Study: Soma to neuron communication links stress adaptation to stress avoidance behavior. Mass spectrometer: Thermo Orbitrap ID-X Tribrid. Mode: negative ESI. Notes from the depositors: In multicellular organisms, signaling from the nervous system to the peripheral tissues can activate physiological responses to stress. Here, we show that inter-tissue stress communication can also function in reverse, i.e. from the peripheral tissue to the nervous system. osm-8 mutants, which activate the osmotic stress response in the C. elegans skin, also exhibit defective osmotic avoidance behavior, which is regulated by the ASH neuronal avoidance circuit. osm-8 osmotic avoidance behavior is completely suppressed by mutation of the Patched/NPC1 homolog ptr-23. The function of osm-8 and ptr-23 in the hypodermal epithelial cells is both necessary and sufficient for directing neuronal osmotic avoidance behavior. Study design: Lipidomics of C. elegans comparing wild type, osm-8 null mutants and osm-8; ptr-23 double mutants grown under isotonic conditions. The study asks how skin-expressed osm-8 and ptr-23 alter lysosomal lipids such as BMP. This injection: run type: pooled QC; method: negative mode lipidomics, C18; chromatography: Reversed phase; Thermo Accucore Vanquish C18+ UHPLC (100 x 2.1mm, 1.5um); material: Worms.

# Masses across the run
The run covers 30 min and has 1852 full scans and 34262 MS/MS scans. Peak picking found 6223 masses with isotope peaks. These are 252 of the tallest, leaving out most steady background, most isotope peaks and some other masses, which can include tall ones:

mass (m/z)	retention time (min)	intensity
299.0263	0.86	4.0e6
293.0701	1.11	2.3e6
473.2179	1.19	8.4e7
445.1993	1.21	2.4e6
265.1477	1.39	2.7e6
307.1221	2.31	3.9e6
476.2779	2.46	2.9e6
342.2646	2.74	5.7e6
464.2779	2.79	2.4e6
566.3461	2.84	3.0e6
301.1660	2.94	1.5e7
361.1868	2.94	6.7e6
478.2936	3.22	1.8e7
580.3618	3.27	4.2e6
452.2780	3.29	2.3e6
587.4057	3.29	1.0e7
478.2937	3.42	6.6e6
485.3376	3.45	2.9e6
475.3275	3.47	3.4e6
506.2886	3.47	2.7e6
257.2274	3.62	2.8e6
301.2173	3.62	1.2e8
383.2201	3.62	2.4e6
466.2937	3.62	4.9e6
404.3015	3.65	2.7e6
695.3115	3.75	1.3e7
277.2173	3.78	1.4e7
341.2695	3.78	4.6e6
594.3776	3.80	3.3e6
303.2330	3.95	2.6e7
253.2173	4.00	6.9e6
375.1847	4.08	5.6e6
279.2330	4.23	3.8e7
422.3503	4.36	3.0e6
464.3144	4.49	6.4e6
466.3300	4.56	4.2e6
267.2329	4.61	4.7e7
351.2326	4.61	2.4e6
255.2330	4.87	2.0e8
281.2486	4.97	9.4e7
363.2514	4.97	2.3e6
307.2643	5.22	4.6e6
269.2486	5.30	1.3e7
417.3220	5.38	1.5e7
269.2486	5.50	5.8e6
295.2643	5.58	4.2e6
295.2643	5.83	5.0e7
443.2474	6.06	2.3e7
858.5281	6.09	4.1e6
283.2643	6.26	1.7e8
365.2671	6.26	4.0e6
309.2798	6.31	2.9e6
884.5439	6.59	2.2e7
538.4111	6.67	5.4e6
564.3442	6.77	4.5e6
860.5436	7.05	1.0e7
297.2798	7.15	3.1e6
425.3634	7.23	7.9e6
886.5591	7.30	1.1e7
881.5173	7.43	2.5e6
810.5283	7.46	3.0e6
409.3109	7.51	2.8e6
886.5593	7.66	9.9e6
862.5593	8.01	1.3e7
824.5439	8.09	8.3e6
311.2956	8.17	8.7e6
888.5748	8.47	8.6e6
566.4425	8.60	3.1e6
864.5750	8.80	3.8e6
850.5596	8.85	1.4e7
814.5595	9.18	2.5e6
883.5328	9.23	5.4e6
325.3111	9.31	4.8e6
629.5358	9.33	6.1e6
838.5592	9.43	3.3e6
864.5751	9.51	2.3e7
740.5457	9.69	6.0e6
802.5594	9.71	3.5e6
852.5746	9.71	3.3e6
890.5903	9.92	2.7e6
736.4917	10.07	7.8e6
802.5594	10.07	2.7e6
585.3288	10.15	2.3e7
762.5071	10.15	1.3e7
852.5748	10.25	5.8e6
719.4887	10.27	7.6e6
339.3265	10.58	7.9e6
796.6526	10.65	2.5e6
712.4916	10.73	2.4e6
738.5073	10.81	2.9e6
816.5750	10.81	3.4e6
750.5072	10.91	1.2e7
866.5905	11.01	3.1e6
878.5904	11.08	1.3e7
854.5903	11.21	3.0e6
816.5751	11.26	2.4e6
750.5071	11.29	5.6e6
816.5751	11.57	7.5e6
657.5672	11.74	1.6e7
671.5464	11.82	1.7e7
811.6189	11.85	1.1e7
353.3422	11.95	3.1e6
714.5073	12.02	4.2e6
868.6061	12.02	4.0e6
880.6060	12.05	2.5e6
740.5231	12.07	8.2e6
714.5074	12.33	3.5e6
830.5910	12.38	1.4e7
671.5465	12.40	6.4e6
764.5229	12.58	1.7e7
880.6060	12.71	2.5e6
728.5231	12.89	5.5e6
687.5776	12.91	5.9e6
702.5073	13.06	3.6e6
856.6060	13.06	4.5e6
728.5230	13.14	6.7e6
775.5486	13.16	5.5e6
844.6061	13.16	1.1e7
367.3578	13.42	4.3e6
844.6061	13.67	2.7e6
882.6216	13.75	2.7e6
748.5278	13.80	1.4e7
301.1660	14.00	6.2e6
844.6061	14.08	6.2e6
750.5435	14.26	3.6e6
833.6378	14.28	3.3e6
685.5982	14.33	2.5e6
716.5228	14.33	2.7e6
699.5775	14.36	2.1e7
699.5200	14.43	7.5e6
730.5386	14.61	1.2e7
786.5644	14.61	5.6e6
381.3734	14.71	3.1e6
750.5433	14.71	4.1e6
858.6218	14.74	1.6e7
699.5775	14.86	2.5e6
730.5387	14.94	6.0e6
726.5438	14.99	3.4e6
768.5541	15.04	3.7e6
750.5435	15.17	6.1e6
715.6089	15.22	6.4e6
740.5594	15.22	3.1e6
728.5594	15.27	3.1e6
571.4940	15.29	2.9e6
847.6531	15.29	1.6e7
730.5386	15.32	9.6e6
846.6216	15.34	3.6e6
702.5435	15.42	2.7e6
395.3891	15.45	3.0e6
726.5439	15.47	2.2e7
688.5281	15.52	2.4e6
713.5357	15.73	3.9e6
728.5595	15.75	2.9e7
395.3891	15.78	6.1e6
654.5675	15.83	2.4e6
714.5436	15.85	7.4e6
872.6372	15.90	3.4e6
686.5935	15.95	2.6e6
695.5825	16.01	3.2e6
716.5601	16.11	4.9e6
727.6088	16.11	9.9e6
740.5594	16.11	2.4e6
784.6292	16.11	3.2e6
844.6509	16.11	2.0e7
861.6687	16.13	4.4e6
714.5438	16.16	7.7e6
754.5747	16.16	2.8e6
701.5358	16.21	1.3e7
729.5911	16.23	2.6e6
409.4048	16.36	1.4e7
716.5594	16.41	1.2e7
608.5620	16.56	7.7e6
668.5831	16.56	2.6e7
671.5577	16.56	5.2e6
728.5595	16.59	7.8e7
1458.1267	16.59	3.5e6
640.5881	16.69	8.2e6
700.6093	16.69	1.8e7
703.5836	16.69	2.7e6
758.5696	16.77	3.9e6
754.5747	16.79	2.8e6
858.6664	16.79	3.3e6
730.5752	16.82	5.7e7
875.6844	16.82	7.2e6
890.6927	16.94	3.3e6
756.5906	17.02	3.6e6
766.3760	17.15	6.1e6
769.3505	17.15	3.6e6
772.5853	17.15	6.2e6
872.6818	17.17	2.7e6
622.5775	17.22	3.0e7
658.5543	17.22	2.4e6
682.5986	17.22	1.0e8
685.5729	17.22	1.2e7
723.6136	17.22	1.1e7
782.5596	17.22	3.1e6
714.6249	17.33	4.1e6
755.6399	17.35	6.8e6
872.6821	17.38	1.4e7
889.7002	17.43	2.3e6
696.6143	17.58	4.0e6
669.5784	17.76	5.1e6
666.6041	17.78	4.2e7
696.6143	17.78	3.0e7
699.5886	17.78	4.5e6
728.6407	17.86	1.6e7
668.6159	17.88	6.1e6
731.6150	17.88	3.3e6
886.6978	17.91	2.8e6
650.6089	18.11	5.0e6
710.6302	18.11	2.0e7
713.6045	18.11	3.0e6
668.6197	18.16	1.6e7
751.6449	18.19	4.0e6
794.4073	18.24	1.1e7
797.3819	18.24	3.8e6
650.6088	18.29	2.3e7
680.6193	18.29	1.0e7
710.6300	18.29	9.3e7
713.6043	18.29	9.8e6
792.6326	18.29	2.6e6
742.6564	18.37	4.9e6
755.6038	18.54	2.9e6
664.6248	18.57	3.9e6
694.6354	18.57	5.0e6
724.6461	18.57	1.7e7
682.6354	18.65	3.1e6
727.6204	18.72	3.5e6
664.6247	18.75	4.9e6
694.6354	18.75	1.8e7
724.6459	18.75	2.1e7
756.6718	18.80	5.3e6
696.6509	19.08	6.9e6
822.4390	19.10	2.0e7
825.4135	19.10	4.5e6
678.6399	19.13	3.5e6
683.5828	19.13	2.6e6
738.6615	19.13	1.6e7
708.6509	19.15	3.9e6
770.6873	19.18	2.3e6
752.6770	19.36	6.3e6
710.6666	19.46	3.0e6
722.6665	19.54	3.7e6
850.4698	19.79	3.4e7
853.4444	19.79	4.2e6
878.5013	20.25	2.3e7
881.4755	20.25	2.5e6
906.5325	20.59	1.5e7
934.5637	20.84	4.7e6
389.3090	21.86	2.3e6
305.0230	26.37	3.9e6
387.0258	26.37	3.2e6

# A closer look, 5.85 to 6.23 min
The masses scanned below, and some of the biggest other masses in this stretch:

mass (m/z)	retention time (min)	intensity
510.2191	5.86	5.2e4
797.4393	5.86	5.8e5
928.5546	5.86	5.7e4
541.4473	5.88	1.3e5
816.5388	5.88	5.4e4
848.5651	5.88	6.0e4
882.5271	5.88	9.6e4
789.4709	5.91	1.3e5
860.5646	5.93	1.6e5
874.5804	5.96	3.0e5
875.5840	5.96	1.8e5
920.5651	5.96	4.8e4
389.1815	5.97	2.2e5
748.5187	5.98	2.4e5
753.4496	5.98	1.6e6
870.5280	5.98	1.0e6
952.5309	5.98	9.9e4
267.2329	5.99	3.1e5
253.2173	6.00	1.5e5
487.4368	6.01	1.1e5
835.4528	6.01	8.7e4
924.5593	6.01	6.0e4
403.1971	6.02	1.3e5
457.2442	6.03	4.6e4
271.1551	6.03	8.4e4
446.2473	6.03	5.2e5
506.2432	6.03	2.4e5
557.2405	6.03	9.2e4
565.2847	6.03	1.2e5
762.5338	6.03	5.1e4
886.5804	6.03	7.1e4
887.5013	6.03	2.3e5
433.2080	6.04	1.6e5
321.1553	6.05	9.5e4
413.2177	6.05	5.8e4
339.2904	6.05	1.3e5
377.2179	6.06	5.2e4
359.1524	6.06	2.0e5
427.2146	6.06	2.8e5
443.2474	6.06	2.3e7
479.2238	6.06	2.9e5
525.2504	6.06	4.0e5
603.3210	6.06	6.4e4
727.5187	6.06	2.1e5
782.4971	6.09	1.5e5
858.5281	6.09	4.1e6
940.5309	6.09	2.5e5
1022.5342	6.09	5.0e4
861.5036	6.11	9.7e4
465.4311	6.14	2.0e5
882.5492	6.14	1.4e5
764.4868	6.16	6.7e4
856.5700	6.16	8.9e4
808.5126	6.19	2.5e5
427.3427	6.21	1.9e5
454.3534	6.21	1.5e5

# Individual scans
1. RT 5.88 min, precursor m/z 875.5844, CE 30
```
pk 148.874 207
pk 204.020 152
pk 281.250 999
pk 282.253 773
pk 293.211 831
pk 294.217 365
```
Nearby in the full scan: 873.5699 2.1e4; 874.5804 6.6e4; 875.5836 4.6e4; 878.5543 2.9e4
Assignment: Likely the lipid PC 36:3;O2 (C44H82NO10P, [M+CH3COO]-). What was isolated is the M+1 isotope of that ion.

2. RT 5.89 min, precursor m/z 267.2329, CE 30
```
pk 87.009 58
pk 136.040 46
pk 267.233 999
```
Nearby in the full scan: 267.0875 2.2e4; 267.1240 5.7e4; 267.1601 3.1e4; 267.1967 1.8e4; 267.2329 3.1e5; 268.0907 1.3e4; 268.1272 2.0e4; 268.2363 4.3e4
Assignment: Ion formula probably C17H31O2-. This ion alone may not settle the call.

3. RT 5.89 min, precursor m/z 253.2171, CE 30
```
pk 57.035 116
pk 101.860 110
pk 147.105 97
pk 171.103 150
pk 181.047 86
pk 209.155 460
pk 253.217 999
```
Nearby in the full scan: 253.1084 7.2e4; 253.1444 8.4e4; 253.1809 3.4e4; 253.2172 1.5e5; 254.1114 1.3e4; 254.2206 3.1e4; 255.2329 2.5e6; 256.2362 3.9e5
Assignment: C16H29O2-; most likely C16H30O2 as [M-H]-. No structure assigned. A better scan would help confirm this. The spectrum may be mixed.
Peak formulas, by exact mass:
  m/z 57.035 C3H5O-
  m/z 209.155 C13H21O2- loss of C3H8
  m/z 253.217 C16H29O2- precursor

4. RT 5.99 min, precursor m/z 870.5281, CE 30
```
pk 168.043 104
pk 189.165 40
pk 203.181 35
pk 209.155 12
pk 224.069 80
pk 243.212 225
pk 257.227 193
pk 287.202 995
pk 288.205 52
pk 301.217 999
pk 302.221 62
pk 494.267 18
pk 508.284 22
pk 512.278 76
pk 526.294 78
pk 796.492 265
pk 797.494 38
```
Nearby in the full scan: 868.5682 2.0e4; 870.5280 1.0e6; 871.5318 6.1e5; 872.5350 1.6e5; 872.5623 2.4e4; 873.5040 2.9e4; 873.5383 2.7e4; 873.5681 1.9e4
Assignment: phosphatidylcholine; PC 19:5_20:5; C47H74NO8P; [M+CH3COO]-.
Peak formulas, by exact mass:
  m/z 168.043 C4H11NO4P-
  m/z 224.069 C7H15NO5P-
  m/z 243.212 C18H27-
  m/z 257.227 C19H29-
  m/z 287.202 C19H27O2-
  m/z 301.217 C20H29O2-
  m/z 512.278 C26H43NO7P-
  m/z 526.294 C27H45NO7P-
  m/z 796.492 C46H71NO8P- loss of C3H6O2

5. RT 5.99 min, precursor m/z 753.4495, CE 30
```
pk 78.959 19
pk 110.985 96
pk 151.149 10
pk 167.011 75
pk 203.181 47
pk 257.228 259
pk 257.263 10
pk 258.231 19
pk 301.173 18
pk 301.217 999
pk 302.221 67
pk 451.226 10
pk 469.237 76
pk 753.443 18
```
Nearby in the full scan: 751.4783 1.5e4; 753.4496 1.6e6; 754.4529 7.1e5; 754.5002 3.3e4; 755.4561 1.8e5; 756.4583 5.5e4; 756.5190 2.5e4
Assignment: *OCC(COP(=O)(O)OC)O* with * = 2 chains, 40:10 in total, C44H67O8P, [M-H]- (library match).
Peak formulas, by exact mass:
  m/z 167.011 C4H8O5P-
  m/z 203.181 C15H23-
  m/z 257.228 C19H29-
  m/z 301.217 C20H29O2-
  m/z 451.226 C24H36O6P-
  m/z 469.237 C24H38O7P-
  m/z 753.443 C44H66O8P- precursor

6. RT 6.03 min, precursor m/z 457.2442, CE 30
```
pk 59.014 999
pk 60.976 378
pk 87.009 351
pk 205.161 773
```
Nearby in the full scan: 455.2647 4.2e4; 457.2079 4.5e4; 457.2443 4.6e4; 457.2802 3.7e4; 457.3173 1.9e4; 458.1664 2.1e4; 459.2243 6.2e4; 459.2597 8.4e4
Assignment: Ion formula probably C23H37O9-. This ion alone may not settle the call. The spectrum may be mixed.
Peak formulas, by exact mass:
  m/z 59.014 C2H3O2-
  m/z 87.009 C3H3O3-

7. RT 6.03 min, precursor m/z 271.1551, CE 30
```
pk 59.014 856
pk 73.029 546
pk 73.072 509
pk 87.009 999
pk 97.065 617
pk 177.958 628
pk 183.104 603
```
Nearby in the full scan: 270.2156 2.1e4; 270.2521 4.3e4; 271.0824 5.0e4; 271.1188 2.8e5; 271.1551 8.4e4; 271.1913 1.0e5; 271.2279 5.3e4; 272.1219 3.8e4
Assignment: Ion formula probably C14H23O5-. The spectrum may be mixed.
Peak formulas, by exact mass:
  m/z 59.014 C2H3O2-
  m/z 73.029 C3H5O2-
  m/z 87.009 C3H3O3-
  m/z 97.065 C6H9O-

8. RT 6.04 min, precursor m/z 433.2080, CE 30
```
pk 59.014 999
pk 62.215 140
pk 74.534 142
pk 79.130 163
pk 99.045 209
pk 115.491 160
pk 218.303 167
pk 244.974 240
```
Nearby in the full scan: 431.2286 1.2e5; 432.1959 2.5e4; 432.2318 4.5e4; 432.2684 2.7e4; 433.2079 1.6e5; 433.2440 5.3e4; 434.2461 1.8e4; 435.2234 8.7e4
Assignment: Composition C20H33O10-; not identified further. A better scan would help confirm this.
Peak formulas, by exact mass:
  m/z 59.014 C2H3O2-
  m/z 99.045 C5H7O2-

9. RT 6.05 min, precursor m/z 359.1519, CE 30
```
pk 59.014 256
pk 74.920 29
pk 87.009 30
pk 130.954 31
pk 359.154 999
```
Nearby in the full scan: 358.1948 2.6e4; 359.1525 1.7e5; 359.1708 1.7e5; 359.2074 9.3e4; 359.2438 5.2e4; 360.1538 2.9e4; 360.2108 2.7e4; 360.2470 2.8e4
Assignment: Composition C17H25O8-; not identified further. What was isolated is the M+2 isotope of that ion. The spectrum may be mixed.

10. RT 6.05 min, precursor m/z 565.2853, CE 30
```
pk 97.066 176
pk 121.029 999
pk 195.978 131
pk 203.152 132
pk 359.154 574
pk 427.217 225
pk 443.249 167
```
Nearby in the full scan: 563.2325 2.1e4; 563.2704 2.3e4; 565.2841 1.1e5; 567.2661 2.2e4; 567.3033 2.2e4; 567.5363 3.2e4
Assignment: Ion formula probably C26H45O13-. This ion alone may not settle the call.
Peak formulas, by exact mass:
  m/z 97.066 C6H9O-
  m/z 121.029 C7H5O2-
  m/z 427.217 C18H35O11-
  m/z 443.249 C19H39O11-

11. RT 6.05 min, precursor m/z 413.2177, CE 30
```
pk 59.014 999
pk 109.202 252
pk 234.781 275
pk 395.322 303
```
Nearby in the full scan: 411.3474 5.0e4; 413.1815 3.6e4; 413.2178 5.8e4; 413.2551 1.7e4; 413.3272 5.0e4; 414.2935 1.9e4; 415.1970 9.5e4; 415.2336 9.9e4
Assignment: Ion formula probably C21H33O8-. The spectrum may be mixed.
Peak formulas, by exact mass:
  m/z 59.014 C2H3O2-

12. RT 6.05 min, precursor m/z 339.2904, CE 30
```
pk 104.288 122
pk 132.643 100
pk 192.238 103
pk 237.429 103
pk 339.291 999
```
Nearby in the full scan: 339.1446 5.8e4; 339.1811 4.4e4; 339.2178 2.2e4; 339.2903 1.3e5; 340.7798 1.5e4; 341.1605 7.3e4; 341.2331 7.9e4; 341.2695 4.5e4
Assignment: Ion formula probably C21H39O3-. A better scan would help confirm this.

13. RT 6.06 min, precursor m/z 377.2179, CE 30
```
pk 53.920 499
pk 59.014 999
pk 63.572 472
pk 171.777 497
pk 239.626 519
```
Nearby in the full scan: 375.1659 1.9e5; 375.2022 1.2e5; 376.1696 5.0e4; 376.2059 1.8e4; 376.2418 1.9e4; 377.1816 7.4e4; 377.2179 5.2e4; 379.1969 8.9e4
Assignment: Ion formula probably C18H33O8-. A better scan would help confirm this. Some main peaks are unassigned, so the spectrum may be mixed. The spectrum may be mixed.

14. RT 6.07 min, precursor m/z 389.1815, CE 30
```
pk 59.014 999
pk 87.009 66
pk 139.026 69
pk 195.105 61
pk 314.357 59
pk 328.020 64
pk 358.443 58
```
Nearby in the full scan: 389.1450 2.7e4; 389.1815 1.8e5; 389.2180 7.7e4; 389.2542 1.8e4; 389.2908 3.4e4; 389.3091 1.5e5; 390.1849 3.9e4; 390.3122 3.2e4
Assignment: Ion formula probably C18H29O9-. The spectrum may be mixed.
Peak formulas, by exact mass:
  m/z 59.014 C2H3O2-
  m/z 87.009 C3H3O3-
  m/z 139.026 C3H7O6-

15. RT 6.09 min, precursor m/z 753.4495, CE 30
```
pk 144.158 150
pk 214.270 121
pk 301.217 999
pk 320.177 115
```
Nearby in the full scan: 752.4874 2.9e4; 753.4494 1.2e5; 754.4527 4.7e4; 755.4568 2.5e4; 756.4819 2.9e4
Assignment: Tentatively CCC=CCC=CCC=CCC=CCC=CCCCC(=O)OCC(COP(=O)(O)OC)OC(=O)CCCC=CCC=CCC=CCC=CCC=CCC or a related isomer (C44H67O8P, [M-H]-). Likely class: Glycerophospholipids. A better scan would help confirm this.
Peak formulas, by exact mass:
  m/z 301.217 C20H29O2-

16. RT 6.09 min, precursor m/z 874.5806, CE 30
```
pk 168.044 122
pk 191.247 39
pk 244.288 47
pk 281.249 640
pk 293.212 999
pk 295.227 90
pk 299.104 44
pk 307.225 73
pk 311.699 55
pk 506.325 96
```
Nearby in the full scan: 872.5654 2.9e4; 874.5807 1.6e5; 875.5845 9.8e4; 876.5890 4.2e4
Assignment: Likely the lipid PC 36:3;O2 (C44H82NO10P, [M+CH3COO]-).
Peak formulas, by exact mass:
  m/z 168.044 C4H11NO4P-
  m/z 281.249 C18H33O2-
  m/z 293.212 C18H29O3-
  m/z 506.325 C25H49NO7P-

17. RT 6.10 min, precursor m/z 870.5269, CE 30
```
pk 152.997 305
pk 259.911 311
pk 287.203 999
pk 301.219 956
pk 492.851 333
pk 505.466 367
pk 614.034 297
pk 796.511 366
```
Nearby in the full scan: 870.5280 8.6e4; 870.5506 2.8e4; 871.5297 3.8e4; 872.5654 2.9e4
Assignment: Composition C49H77NO10P-; not identified further. A better scan would help confirm this.

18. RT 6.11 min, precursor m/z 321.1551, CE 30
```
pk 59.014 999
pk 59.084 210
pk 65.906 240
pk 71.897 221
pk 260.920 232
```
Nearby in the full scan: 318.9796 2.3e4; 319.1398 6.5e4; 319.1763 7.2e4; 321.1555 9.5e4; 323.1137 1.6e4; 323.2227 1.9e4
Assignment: Composition C14H25O8-; not identified further.
Peak formulas, by exact mass:
  m/z 59.014 C2H3O2-

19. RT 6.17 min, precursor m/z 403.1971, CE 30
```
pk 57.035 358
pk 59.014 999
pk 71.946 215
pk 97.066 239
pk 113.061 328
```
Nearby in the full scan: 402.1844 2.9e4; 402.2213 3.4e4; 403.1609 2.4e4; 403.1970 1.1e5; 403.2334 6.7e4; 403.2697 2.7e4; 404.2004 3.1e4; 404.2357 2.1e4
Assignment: Ion formula probably C19H31O9-. The spectrum may be mixed.
Peak formulas, by exact mass:
  m/z 57.035 C3H5O-
  m/z 59.014 C2H3O2-
  m/z 97.066 C6H9O-
  m/z 113.061 C6H9O2-

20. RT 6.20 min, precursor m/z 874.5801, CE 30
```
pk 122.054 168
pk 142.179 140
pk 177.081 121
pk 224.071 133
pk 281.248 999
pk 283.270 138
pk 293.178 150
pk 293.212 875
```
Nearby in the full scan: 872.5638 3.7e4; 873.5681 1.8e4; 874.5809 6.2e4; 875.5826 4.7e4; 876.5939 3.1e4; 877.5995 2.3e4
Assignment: Ion formula probably C46H85NO12P-.
Peak formulas, by exact mass:
  m/z 224.071 C14H10NO2-
  m/z 281.248 C18H33O2-
  m/z 293.178 C20H23NO-•
  m/z 293.212 C18H29O3-

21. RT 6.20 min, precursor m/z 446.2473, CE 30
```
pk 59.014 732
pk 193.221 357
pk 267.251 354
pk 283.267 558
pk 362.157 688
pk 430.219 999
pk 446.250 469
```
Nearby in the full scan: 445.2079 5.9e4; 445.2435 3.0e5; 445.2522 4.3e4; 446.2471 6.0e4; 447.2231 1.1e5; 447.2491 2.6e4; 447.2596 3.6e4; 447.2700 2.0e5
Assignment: Ion formula probably C22H37O9-. What was isolated is the M+1 isotope of that ion.

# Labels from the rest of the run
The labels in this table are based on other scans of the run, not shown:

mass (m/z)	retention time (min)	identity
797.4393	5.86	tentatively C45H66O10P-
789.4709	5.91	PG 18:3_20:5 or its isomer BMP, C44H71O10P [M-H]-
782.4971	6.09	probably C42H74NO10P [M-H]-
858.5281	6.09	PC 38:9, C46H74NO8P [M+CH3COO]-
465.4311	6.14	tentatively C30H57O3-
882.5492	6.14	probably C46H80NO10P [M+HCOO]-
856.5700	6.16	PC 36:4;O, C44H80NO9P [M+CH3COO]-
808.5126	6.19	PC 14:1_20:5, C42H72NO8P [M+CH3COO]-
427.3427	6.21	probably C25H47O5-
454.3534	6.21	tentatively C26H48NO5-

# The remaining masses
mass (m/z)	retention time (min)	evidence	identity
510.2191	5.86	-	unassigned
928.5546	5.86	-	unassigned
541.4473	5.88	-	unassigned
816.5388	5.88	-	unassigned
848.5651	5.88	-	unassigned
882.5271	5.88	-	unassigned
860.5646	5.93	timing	probably [M+HCOO]- of the molecule that gives 874.5804 (likely PC 36:3;O2)
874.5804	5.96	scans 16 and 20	likely PC 36:3;O2, C44H82NO10P [M+CH3COO]-
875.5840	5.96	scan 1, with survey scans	probably an isotope peak of 874.5804
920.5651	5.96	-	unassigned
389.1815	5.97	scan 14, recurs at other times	tentatively C18H29O9- (the spectrum may be mixed) (perhaps background, or a peak's tail)
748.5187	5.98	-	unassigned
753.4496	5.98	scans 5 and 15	tentatively CCC=CCC=CCC=CCC=CCC=CCCCC(=O)OCC(COP(=O)(O)OC)OC(=O)CCCC=CCC=CCC=CCC=CCC=CCC or an isomer, C44H67O8P [M-H]-
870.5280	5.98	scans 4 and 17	PC 19:5_20:5, C47H74NO8P [M+CH3COO]-
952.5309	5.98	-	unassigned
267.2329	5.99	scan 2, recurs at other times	tentatively C17H31O2- (perhaps background, or a peak's tail)
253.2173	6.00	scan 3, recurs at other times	probably C16H30O2 [M-H]- (the spectrum may be mixed) (perhaps background, or a peak's tail)
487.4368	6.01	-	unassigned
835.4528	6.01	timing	probably [M-H+CH3COONa]- of the molecule that gives 753.4496 (C44H67O8P)
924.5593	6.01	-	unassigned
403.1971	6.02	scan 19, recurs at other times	tentatively C19H31O9- (the spectrum may be mixed) (perhaps background, or a peak's tail)
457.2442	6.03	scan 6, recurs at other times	tentatively C23H37O9- (the spectrum may be mixed) (perhaps background, or a peak's tail)
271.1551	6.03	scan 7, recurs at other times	tentatively C14H23O5- (the spectrum may be mixed) (perhaps background, or a peak's tail)
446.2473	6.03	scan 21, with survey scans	probably an isotope peak of 443.2474
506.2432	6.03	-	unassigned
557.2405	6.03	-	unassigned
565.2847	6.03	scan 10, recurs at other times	tentatively C26H45O13- (perhaps background, or a peak's tail)
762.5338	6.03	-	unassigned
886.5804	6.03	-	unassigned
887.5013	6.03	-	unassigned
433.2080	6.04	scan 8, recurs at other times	probably C20H33O10- (perhaps background, or a peak's tail)
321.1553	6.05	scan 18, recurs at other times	C14H25O8- (perhaps background, or a peak's tail)
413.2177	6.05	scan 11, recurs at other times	tentatively C21H33O8- (the spectrum may be mixed) (perhaps background, or a peak's tail)
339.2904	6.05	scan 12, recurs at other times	tentatively C21H39O3- (perhaps background, or a peak's tail)
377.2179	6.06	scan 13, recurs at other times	tentatively C18H33O8- (the spectrum may be mixed) (perhaps background, or a peak's tail)
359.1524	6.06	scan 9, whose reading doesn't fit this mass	unassigned
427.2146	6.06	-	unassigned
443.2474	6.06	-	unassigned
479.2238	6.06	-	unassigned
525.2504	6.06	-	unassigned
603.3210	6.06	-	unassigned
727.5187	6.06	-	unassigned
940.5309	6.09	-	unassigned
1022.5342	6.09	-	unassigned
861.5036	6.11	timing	probably [M+NO3]- of the molecule that gives 858.5281 (PC 38:9)
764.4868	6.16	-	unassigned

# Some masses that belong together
- At 5.96 min, 2 masses probably come from one molecule, likely PC 36:3;O2 (C44H82NO10P): 874.5804 [M+CH3COO]- and 860.5646 [M+HCOO]-.
- At 5.98 min, 2 masses probably come from one molecule, tentatively CCC=CCC=CCC=CCC=CCC=CCCCC(=O)OCC(COP(=O)(O)OC)OC(=O)CCCC=CCC=CCC=CCC=CCC=CCC or an isomer (C44H67O8P): 753.4496 [M-H]- and 835.4528 [M-H+CH3COONa]-.
- At 6.09 min, 2 masses probably come from one molecule, PC 38:9 (C46H74NO8P): 858.5281 [M+CH3COO]- and 861.5036 [M+NO3]-.